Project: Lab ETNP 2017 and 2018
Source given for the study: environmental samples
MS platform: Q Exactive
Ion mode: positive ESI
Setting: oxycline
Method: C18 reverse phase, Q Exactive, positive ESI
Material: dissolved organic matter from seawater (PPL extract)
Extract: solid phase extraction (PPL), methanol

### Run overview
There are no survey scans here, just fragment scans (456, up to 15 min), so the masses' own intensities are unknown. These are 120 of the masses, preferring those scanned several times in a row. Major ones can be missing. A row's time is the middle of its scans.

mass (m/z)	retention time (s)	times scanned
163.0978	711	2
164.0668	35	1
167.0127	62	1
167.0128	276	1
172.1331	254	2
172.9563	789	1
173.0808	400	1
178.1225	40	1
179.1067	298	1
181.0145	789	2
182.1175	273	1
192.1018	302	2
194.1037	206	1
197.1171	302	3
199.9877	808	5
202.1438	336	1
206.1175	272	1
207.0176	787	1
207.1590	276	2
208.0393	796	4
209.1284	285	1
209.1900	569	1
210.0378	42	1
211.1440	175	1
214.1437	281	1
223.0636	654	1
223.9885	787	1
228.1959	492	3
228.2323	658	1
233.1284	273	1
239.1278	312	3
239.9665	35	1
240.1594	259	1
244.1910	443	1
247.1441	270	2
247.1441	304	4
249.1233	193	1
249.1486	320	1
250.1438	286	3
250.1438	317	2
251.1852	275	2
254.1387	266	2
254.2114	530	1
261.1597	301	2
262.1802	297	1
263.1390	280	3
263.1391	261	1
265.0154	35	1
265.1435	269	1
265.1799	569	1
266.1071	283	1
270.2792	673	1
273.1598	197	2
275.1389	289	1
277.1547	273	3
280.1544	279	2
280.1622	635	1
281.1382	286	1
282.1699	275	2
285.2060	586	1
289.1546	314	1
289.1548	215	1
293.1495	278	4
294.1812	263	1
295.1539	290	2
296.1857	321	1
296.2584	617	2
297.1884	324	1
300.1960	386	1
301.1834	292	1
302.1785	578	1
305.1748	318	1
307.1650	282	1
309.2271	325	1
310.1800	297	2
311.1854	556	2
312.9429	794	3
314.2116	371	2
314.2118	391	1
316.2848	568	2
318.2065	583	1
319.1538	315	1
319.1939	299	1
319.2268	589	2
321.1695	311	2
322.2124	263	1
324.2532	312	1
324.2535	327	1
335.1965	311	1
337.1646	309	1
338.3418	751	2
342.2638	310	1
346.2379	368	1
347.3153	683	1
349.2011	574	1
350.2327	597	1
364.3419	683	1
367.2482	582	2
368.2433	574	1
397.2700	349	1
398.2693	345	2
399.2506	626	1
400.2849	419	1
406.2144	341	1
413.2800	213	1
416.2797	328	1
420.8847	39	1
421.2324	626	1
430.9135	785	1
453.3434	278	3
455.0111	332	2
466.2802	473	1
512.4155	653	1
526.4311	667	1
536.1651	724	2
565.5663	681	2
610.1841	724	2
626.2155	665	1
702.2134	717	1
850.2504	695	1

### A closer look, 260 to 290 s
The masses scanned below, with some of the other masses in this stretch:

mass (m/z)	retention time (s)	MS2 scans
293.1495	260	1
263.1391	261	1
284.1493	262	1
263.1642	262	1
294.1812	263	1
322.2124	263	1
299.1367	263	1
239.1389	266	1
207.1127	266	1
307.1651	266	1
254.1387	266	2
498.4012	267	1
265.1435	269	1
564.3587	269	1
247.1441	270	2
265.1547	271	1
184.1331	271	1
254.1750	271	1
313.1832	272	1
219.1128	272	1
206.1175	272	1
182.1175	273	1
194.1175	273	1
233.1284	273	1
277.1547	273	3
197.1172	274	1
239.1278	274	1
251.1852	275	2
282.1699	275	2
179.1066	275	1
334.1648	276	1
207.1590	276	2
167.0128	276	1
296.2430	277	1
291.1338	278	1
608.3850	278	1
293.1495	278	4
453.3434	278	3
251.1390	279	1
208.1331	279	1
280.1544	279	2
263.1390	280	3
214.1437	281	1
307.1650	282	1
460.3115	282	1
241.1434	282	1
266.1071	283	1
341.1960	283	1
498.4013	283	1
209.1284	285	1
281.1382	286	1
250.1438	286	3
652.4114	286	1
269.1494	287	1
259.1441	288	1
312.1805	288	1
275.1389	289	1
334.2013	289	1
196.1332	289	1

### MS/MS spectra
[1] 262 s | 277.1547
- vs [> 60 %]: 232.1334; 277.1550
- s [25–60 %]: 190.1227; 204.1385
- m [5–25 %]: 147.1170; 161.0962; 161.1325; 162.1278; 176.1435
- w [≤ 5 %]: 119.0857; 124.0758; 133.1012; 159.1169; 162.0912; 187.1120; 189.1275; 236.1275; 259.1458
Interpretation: The ion is C15H21N2O3+.
Assigned peaks: 119.0857: C9H11+; 124.0758: C7H10NO+; 133.1012: C10H13+; 147.1170: C11H15+; 159.1169: C12H15+; 161.0962: C11H13O+; 161.1325: C12H17+; 162.0912: C10H12NO+; 162.1278: C11H16N+; 176.1435: C12H18N+; 187.1120: C13H15O+; 189.1275: C13H17O+; 190.1227: C12H16NO+; 204.1385: C13H18NO+; 232.1334: C14H18NO2+; 236.1275: C13H18NO3+; 277.1550: C15H21N2O3+ (precursor)

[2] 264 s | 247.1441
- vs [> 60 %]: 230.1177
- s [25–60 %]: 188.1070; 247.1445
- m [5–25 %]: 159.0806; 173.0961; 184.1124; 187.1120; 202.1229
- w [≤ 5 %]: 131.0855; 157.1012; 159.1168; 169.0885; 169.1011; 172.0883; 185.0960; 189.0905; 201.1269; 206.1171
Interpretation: The ion is C14H19N2O2+.
Assigned peaks: 159.0806: C11H11O+; 173.0961: C12H13O+; 184.1124: C13H14N+; 185.0960: C13H13O+; 187.1120: C13H15O+; 188.1070: C12H14NO+; 202.1229: C13H16NO+; 230.1177: C14H16NO2+; 247.1445: C14H19N2O2+ (precursor)

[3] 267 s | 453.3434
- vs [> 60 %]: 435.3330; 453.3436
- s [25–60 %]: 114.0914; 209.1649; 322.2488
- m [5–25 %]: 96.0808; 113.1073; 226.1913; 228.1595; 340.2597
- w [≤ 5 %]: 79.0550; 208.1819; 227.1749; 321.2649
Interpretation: The ion is C24H45N4O4+. Likely class: Lactams.
Assigned peaks: 96.0808: C6H10N+; 113.1073: C6H13N2+; 114.0914: C6H12NO+; 209.1649: C12H21N2O+; 226.1913: C12H24N3O+; 227.1749: C12H23N2O2+; 228.1595: C12H22NO3+; 322.2488: C18H32N3O2+; 340.2597: C18H34N3O3+; 435.3330: C24H43N4O3+; 453.3436: C24H45N4O4+ (precursor)

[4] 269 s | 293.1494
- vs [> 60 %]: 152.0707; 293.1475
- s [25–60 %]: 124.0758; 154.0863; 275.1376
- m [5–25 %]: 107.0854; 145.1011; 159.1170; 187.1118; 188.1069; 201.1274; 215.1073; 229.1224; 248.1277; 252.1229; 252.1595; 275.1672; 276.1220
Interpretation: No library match. No formula scored well. Mass differences fit NH3 to 276.1220, CH3NO to 248.1277. Fragments with one fitting formula: 159.1170 C12H15+, 154.0863 C8H12NO2+, 152.0707 C8H10NO2+, 145.1011 C11H13+, 124.0758 C7H10NO+, 107.0854 C8H11+.

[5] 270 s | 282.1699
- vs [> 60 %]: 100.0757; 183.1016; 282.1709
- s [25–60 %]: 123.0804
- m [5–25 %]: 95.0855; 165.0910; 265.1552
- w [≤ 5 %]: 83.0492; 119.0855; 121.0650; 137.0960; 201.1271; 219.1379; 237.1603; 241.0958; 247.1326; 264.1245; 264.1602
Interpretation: The ion is C15H24NO4+.
Assigned peaks: 83.0492: C5H7O+; 95.0855: C7H11+; 100.0757: C5H10NO+; 123.0804: C8H11O+; 165.0910: C10H13O2+; 183.1016: C10H15O3+; 201.1271: C14H17O+; 247.1326: C15H19O3+; 264.1602: C15H22NO3+; 282.1709: C15H24NO4+ (precursor)

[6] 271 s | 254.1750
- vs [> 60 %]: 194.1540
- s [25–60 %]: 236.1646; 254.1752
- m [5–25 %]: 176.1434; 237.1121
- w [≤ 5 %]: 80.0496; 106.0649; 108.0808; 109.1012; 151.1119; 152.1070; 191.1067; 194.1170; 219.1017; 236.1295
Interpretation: C14H24NO3+; most likely C14H23NO3 as [M+H]+. No structure assigned.
Assigned peaks: 106.0649: C7H8N+; 152.1070: C9H14NO+; 176.1434: C12H18N+; 194.1540: C12H20NO+; 236.1646: C14H22NO2+; 254.1752: C14H24NO3+ (precursor)

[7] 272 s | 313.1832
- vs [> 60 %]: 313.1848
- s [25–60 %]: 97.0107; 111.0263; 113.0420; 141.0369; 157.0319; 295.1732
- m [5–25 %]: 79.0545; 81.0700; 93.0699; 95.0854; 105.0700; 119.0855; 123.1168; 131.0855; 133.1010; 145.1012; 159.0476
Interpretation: Tentative composition C17H29O3S+.
Assigned peaks: 79.0545: C6H7+; 81.0700: C6H9+; 93.0699: C7H9+; 95.0854: C7H11+; 97.0107: C5H5S+; 105.0700: C8H9+; 111.0263: C6H7S+; 113.0420: C6H9S+; 119.0855: C9H11+; 123.1168: C9H15+; 131.0855: C10H11+; 133.1010: C10H13+; 141.0369: C7H9OS+; 145.1012: C11H13+; 157.0319: C7H9O2S+; 159.0476: C7H11O2S+; 295.1732: C17H27O2S+; 313.1848: C17H29O3S+ (precursor)

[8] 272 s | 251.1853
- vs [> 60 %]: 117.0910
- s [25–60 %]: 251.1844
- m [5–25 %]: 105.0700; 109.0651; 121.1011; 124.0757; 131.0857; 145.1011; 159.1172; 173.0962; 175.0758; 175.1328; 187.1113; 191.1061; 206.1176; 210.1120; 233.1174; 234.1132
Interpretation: C12H27O5+; most likely C12H26O5 as [M+H]+. No structure assigned. This scan alone may not settle the call.
Assigned peaks: 105.0700: C8H9+; 109.0651: C7H9O+; 117.0910: C6H13O2+; 121.1011: C9H13+; 131.0857: C10H11+; 175.1328: C9H19O3+; 251.1844: C12H27O5+ (precursor)

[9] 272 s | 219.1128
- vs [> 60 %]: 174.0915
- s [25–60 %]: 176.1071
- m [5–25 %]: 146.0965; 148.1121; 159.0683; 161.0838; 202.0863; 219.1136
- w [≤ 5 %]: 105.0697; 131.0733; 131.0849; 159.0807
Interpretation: C12H15N2O2+; most likely C12H14N2O2 as [M+H]+. No structure assigned. Likely class: Indoles and derivatives.
Assigned peaks: 146.0965: C10H12N+; 148.1121: C10H14N+; 159.0683: C10H9NO+•; 174.0915: C11H12NO+; 176.1071: C11H14NO+; 202.0863: C12H12NO2+; 219.1136: C12H15N2O2+ (precursor)

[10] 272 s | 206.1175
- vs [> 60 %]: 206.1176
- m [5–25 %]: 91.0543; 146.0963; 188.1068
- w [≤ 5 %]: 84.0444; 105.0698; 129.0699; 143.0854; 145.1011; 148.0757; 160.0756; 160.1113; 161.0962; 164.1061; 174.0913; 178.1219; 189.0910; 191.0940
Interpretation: The ion is C12H16NO2+.
Assigned peaks: 84.0444: C4H6NO+; 91.0543: C7H7+; 105.0698: C8H9+; 129.0699: C10H9+; 143.0854: C11H11+; 145.1011: C11H13+; 146.0963: C10H12N+; 148.0757: C9H10NO+; 160.0756: C10H10NO+; 160.1113: C11H14N+; 161.0962: C11H13O+; 164.1061: C10H14NO+; 174.0913: C11H12NO+; 178.1219: C11H16NO+; 188.1068: C12H14NO+; 189.0910: C12H13O2+; 206.1176: C12H16NO2+ (precursor)

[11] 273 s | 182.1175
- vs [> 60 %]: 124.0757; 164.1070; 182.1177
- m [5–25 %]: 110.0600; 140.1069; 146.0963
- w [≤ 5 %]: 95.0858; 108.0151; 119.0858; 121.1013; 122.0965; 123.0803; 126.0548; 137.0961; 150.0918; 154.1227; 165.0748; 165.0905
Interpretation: C10H16NO2+; most likely C10H15NO2 as [M+H]+. No structure assigned.
Assigned peaks: 110.0600: C6H8NO+; 124.0757: C7H10NO+; 126.0548: C6H8NO2+; 140.1069: C8H14NO+; 146.0963: C10H12N+; 164.1070: C10H14NO+; 165.0905: C10H13O2+; 182.1177: C10H16NO2+ (precursor)

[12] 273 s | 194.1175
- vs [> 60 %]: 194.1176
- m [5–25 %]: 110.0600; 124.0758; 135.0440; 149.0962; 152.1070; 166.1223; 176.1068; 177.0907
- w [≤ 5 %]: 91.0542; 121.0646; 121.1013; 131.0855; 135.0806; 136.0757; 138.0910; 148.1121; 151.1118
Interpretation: C11H16NO2+; most likely C11H15NO2 as [M+H]+. No structure assigned.
Assigned peaks: 91.0542: C7H7+; 110.0600: C6H8NO+; 121.0646: C8H9O+; 121.1013: C9H13+; 124.0758: C7H10NO+; 131.0855: C10H11+; 135.0440: C8H7O2+; 135.0806: C9H11O+; 136.0757: C8H10NO+; 138.0910: C8H12NO+; 148.1121: C10H14N+; 149.0962: C10H13O+; 151.1118: C10H15O+; 152.1070: C9H14NO+; 166.1223: C10H16NO+; 176.1068: C11H14NO+; 177.0907: C11H13O2+; 194.1176: C11H16NO2+ (precursor)

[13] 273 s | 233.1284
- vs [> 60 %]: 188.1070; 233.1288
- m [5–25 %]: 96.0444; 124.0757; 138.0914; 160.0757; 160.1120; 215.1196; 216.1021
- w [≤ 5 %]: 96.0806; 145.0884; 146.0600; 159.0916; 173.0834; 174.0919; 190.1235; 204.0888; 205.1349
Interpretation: The ion is C13H17N2O2+.
Assigned peaks: 96.0444: C5H6NO+; 124.0757: C7H10NO+; 138.0914: C8H12NO+; 160.0757: C10H10NO+; 160.1120: C11H14N+; 188.1070: C12H14NO+; 216.1021: C13H14NO2+; 233.1288: C13H17N2O2+ (precursor)

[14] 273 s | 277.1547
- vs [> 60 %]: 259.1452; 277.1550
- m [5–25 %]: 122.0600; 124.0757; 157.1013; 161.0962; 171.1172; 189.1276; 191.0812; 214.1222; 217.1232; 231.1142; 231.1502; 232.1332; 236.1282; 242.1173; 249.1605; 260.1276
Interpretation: C15H21N2O3+; most likely C15H20N2O3 as [M+H]+. No structure assigned.
Assigned peaks: 122.0600: C7H8NO+; 124.0757: C7H10NO+; 157.1013: C12H13+; 161.0962: C11H13O+; 171.1172: C13H15+; 189.1276: C13H17O+; 191.0812: C10H11N2O2+; 214.1222: C14H16NO+; 217.1232: C14H17O2+; 231.1502: C14H19N2O+; 232.1332: C14H18NO2+; 236.1282: C13H18NO3+; 242.1173: C15H16NO2+; 249.1605: C14H21N2O2+; 259.1452: C15H19N2O2+; 260.1276: C15H18NO3+; 277.1550: C15H21N2O3+ (precursor)

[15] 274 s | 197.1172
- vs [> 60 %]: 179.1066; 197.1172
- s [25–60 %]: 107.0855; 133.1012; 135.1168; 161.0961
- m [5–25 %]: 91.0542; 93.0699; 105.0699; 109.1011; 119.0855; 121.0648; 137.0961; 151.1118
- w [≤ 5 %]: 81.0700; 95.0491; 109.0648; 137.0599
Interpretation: [M+H]+ of Loliolide (C11H16O3); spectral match. CC1(C)CC(O)CC2(C)OC(=O)C=C12.
Assigned peaks: 81.0700: C6H9+; 91.0542: C7H7+; 93.0699: C7H9+; 95.0491: C6H7O+; 105.0699: C8H9+; 107.0855: C8H11+; 109.0648: C7H9O+; 109.1011: C8H13+; 119.0855: C9H11+; 121.0648: C8H9O+; 133.1012: C10H13+; 135.1168: C10H15+; 137.0599: C8H9O2+; 137.0961: C9H13O+; 151.1118: C10H15O+; 161.0961: C11H13O+; 179.1066: C11H15O2+; 197.1172: C11H17O3+ (precursor)

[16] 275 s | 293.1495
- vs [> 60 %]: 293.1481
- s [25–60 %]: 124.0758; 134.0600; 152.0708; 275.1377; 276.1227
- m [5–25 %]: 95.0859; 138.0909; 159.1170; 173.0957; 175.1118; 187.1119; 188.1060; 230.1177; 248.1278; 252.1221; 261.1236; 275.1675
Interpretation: The ion is C15H21N2O4+. This scan alone may not settle the call.
Assigned peaks: 95.0859: C7H11+; 124.0758: C7H10NO+; 134.0600: C8H8NO+; 138.0909: C8H12NO+; 152.0708: C8H10NO2+; 159.1170: C12H15+; 173.0957: C12H13O+; 175.1118: C12H15O+; 187.1119: C13H15O+; 230.1177: C14H16NO2+; 248.1278: C14H18NO3+; 261.1236: C14H17N2O3+; 276.1227: C15H18NO4+; 293.1481: C15H21N2O4+ (precursor)

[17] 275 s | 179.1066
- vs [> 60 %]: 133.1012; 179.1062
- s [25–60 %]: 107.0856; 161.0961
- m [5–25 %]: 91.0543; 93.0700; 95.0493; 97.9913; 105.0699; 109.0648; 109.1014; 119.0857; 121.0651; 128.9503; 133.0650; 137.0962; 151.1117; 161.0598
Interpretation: Appears at about the same time as scan 15, and the two masses fit one molecule, C11H16O3, as [M+H]+ there and [M+H-H2O]+ here. So this ion is probably C11H15O2+.
Assigned peaks: 91.0543: C7H7+; 93.0700: C7H9+; 95.0493: C6H7O+; 105.0699: C8H9+; 107.0856: C8H11+; 109.0648: C7H9O+; 109.1014: C8H13+; 119.0857: C9H11+; 121.0651: C8H9O+; 133.0650: C9H9O+; 133.1012: C10H13+; 137.0962: C9H13O+; 151.1117: C10H15O+; 161.0961: C11H13O+; 179.1062: C11H15O2+ (precursor)

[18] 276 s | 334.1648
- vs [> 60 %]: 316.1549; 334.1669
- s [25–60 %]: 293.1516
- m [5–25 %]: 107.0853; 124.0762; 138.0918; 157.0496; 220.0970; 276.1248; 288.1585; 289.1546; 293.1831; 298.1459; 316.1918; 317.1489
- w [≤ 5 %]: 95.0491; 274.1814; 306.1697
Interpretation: The ion is C18H24NO5+.
Assigned peaks: 95.0491: C6H7O+; 107.0853: C8H11+; 124.0762: C7H10NO+; 138.0918: C8H12NO+; 157.0496: C7H9O4+; 220.0970: C12H14NO3+; 306.1697: C17H24NO4+; 316.1549: C18H22NO4+; 334.1669: C18H24NO5+ (precursor)

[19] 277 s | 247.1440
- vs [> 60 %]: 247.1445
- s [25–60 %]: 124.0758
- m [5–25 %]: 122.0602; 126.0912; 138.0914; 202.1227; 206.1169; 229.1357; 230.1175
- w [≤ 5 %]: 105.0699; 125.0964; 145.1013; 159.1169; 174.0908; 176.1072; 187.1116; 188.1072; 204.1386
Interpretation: The ion is C14H19N2O2+.
Assigned peaks: 105.0699: C8H9+; 122.0602: C7H8NO+; 124.0758: C7H10NO+; 125.0964: C8H13O+; 126.0912: C7H12NO+; 138.0914: C8H12NO+; 145.1013: C11H13+; 159.1169: C12H15+; 174.0908: C11H12NO+; 176.1072: C11H14NO+; 187.1116: C13H15O+; 188.1072: C12H14NO+; 202.1227: C13H16NO+; 204.1386: C13H18NO+; 206.1169: C12H16NO2+; 230.1175: C14H16NO2+; 247.1445: C14H19N2O2+ (precursor)

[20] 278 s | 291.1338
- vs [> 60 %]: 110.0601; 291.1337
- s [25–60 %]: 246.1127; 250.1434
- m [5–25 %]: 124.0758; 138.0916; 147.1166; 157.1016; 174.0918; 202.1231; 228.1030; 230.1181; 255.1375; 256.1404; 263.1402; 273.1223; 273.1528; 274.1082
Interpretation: The ion is C15H19N2O4+.
Assigned peaks: 110.0601: C6H8NO+; 124.0758: C7H10NO+; 138.0916: C8H12NO+; 147.1166: C11H15+; 157.1016: C12H13+; 174.0918: C11H12NO+; 202.1231: C13H16NO+; 228.1030: C14H14NO2+; 230.1181: C14H16NO2+; 246.1127: C14H16NO3+; 274.1082: C15H16NO4+; 291.1337: C15H19N2O4+ (precursor)

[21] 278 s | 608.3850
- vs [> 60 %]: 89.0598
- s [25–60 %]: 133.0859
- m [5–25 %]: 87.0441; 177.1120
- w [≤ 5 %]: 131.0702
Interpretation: [M+NH4]+ of C26H54O14: HO-PEG13-OH, OCCOCCOCCOCCOCCOCCOCCOCCOCCOCCOCCOCCOCCO.
Possible structures for C26H54O14 [M+NH4]+ (probability): HO-PEG13-OH, OCCOCCOCCOCCOCCOCCOCCOCCOCCOCCOCCOCCOCCO (0.97); other (0.03)
Assigned peaks: 87.0441: C4H7O2+; 89.0598: C4H9O2+ (piece *CCOCCO); 133.0859: C6H13O3+ (piece *CCOCCOCCO); 177.1120: C8H17O4+ (piece *CCOCCOCCOCCO)

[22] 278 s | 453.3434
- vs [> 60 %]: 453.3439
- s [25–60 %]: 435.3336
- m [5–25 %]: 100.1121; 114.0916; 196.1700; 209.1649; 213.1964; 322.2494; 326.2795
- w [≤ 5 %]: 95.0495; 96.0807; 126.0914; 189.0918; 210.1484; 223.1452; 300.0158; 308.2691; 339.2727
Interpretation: C24H45N4O4+; most likely C24H44N4O4 as [M+H]+. No structure assigned.
Possible structures for C24H44N4O4 [M+H]+ (probability): O=C1CCCCCNC(=O)CCCCCNC(=O)CCCCC(=O)NCCCCCCN1 (in silico) (0.09); O=C1CCCCC(=O)NCCCCCCNC(=O)CCCCC(=O)NCCCCCCN1 (0.08); O=C1CCCCCNC(=O)CCCCCNC(=O)CCCCCNC(=O)CCCCCN1 (0.06); other (0.77)
Assigned peaks: 95.0495: C6H7O+; 96.0807: C6H10N+; 100.1121: C6H14N+; 114.0916: C6H12NO+; 126.0914: C7H12NO+; 189.0918: C12H13O2+; 196.1700: C12H22NO+; 209.1649: C12H21N2O+; 210.1484: C12H20NO2+; 213.1964: C12H25N2O+; 223.1452: C12H19N2O2+; 308.2691: C18H34N3O+; 322.2494: C18H32N3O2+; 326.2795: C18H36N3O2+; 435.3336: C24H43N4O3+; 453.3439: C24H45N4O4+ (precursor)

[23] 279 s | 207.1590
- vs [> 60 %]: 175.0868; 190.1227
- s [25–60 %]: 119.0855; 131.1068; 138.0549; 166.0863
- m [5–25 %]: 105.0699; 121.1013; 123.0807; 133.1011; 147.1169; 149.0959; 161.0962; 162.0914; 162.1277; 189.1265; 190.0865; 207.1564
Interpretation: Tentative composition C10H23O4+. The call may need more than this one scan. Some main peaks are unassigned, so the spectrum may be mixed.

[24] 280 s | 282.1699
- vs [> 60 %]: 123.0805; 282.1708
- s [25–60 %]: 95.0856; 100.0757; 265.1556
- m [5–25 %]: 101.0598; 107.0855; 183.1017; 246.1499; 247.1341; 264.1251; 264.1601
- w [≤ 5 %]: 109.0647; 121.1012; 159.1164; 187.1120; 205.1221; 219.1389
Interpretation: The ion is C15H24NO4+.
Assigned peaks: 95.0856: C7H11+; 100.0757: C5H10NO+; 101.0598: C5H9O2+; 107.0855: C8H11+; 109.0647: C7H9O+; 121.1012: C9H13+; 123.0805: C8H11O+; 159.1164: C12H15+; 183.1017: C10H15O3+; 187.1120: C13H15O+; 205.1221: C13H17O2+; 219.1389: C14H19O2+; 246.1499: C15H20NO2+; 264.1601: C15H22NO3+; 282.1708: C15H24NO4+ (precursor)

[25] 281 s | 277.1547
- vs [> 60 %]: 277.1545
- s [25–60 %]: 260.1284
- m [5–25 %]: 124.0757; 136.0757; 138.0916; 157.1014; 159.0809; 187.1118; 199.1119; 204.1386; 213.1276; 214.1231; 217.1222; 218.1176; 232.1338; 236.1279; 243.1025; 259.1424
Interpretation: Tentative composition C15H21N2O3+.
Assigned peaks: 124.0757: C7H10NO+; 136.0757: C8H10NO+; 138.0916: C8H12NO+; 157.1014: C12H13+; 159.0809: C11H11O+; 187.1118: C13H15O+; 199.1119: C14H15O+; 204.1386: C13H18NO+; 214.1231: C14H16NO+; 217.1222: C14H17O2+; 218.1176: C13H16NO2+; 232.1338: C14H18NO2+; 236.1279: C13H18NO3+; 260.1284: C15H18NO3+; 277.1545: C15H21N2O3+ (precursor)

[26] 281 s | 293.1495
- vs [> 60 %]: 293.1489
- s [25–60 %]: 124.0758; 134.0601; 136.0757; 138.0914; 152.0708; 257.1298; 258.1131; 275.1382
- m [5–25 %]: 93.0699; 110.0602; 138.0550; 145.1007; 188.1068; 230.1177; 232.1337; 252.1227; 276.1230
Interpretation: The ion is C15H21N2O4+.
Assigned peaks: 93.0699: C7H9+; 110.0602: C6H8NO+; 124.0758: C7H10NO+; 134.0601: C8H8NO+; 136.0757: C8H10NO+; 138.0550: C7H8NO2+; 138.0914: C8H12NO+; 145.1007: C11H13+; 152.0708: C8H10NO2+; 188.1068: C12H14NO+; 230.1177: C14H16NO2+; 232.1337: C14H18NO2+; 252.1227: C13H18NO4+; 258.1131: C15H16NO3+; 275.1382: C15H19N2O3+; 276.1230: C15H18NO4+; 293.1489: C15H21N2O4+ (precursor)

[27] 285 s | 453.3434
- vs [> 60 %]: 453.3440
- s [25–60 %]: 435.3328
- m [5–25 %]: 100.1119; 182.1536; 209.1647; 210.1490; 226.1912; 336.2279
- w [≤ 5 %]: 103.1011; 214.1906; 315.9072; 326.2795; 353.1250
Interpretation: The ion is C24H45N4O4+. Likely class: Lactams.
Assigned peaks: 100.1119: C6H14N+; 182.1536: C11H20NO+; 209.1647: C12H21N2O+; 210.1490: C12H20NO2+; 214.1906: C11H24N3O+; 226.1912: C12H24N3O+; 326.2795: C18H36N3O2+; 336.2279: C18H30N3O3+; 435.3328: C24H43N4O3+; 453.3440: C24H45N4O4+ (precursor)

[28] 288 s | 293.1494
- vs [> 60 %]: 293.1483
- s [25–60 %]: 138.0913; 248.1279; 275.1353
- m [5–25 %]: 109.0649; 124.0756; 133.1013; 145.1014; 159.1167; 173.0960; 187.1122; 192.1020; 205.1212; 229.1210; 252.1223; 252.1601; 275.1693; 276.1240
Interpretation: Tentative composition C15H21N2O4+.
Possible structures for C15H20N2O4 [M+H]+ (probability): Fusarochromanone, CC1(C)CC(=O)c2c(ccc(C(=O)CC(N)CO)c2N)O1 (0.04); Bripiodionen, CC(C)C1OC(=C2C(=O)C(CC(N)=O)N=C2O)C=CC1C (0.03); Epiderstatin, CC1CC(C)C(O)=NC1=CC(=O)CC1CC(=O)N=C(O)C1 (0.03); other (0.90)
Assigned peaks: 109.0649: C7H9O+; 124.0756: C7H10NO+; 133.1013: C10H13+; 138.0913: C8H12NO+; 145.1014: C11H13+; 159.1167: C12H15+; 173.0960: C12H13O+; 187.1122: C13H15O+; 192.1020: C11H14NO2+; 248.1279: C14H18NO3+; 252.1223: C13H18NO4+; 276.1240: C15H18NO4+; 293.1483: C15H21N2O4+ (precursor)

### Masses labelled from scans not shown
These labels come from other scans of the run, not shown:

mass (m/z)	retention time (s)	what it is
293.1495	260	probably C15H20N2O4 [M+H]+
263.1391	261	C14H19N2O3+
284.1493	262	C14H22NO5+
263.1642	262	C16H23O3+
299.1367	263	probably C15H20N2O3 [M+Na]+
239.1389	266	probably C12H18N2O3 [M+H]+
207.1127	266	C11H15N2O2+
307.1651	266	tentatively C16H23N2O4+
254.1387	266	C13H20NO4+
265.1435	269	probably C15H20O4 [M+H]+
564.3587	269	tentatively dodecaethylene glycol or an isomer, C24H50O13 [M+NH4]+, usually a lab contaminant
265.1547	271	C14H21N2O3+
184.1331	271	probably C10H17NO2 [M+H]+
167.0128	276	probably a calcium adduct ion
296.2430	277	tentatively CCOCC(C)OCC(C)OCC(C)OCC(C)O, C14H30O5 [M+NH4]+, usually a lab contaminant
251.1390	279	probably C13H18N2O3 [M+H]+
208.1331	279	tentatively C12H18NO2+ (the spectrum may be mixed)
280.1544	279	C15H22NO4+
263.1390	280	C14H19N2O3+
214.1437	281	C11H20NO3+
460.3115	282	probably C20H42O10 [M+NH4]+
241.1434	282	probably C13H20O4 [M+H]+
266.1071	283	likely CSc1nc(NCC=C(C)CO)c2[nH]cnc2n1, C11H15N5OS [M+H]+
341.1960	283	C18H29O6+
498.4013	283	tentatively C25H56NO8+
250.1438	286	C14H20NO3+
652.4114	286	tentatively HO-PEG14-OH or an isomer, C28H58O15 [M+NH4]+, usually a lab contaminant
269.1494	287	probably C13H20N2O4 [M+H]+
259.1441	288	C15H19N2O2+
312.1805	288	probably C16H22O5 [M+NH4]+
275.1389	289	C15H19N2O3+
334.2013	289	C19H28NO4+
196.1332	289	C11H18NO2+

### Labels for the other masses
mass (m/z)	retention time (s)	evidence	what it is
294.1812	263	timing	probably [M+NH4]+ of the molecule that gives 299.1367 (C15H20N2O3)
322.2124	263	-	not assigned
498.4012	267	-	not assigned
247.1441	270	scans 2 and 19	C14H19N2O2+
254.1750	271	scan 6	probably C14H23NO3 [M+H]+
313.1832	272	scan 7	tentatively C17H29O3S+
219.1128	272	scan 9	probably C12H14N2O2 [M+H]+
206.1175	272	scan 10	C12H16NO2+
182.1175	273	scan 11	probably C10H15NO2 [M+H]+
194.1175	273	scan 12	probably C11H15NO2 [M+H]+
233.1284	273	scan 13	C13H17N2O2+
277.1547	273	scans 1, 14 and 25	probably C15H20N2O3 [M+H]+
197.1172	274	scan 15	putatively Loliolide, C11H16O3 [M+H]+
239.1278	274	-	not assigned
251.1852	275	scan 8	probably C12H26O5 [M+H]+
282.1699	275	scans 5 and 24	C15H24NO4+
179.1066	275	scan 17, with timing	probably [M+H-H2O]+ of the molecule that gives 197.1172 (putatively Loliolide)
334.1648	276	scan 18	C18H24NO5+
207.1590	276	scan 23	tentatively C10H23O4+ (the spectrum may be mixed)
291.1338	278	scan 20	C15H19N2O4+
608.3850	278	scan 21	HO-PEG13-OH, C26H54O14 [M+NH4]+, usually a lab contaminant
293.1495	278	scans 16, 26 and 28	probably C15H21N2O4+
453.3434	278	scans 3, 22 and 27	probably C24H44N4O4 [M+H]+
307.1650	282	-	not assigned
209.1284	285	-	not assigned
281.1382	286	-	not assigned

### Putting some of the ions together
- At 263 s, 2 masses probably come from one molecule, C15H20N2O3: 299.1367 [M+Na]+ and 294.1812 [M+NH4]+.
- At 274 s, 2 masses probably come from one molecule, putatively Loliolide (C11H16O3): 197.1172 [M+H]+ and 179.1066 [M+H-H2O]+.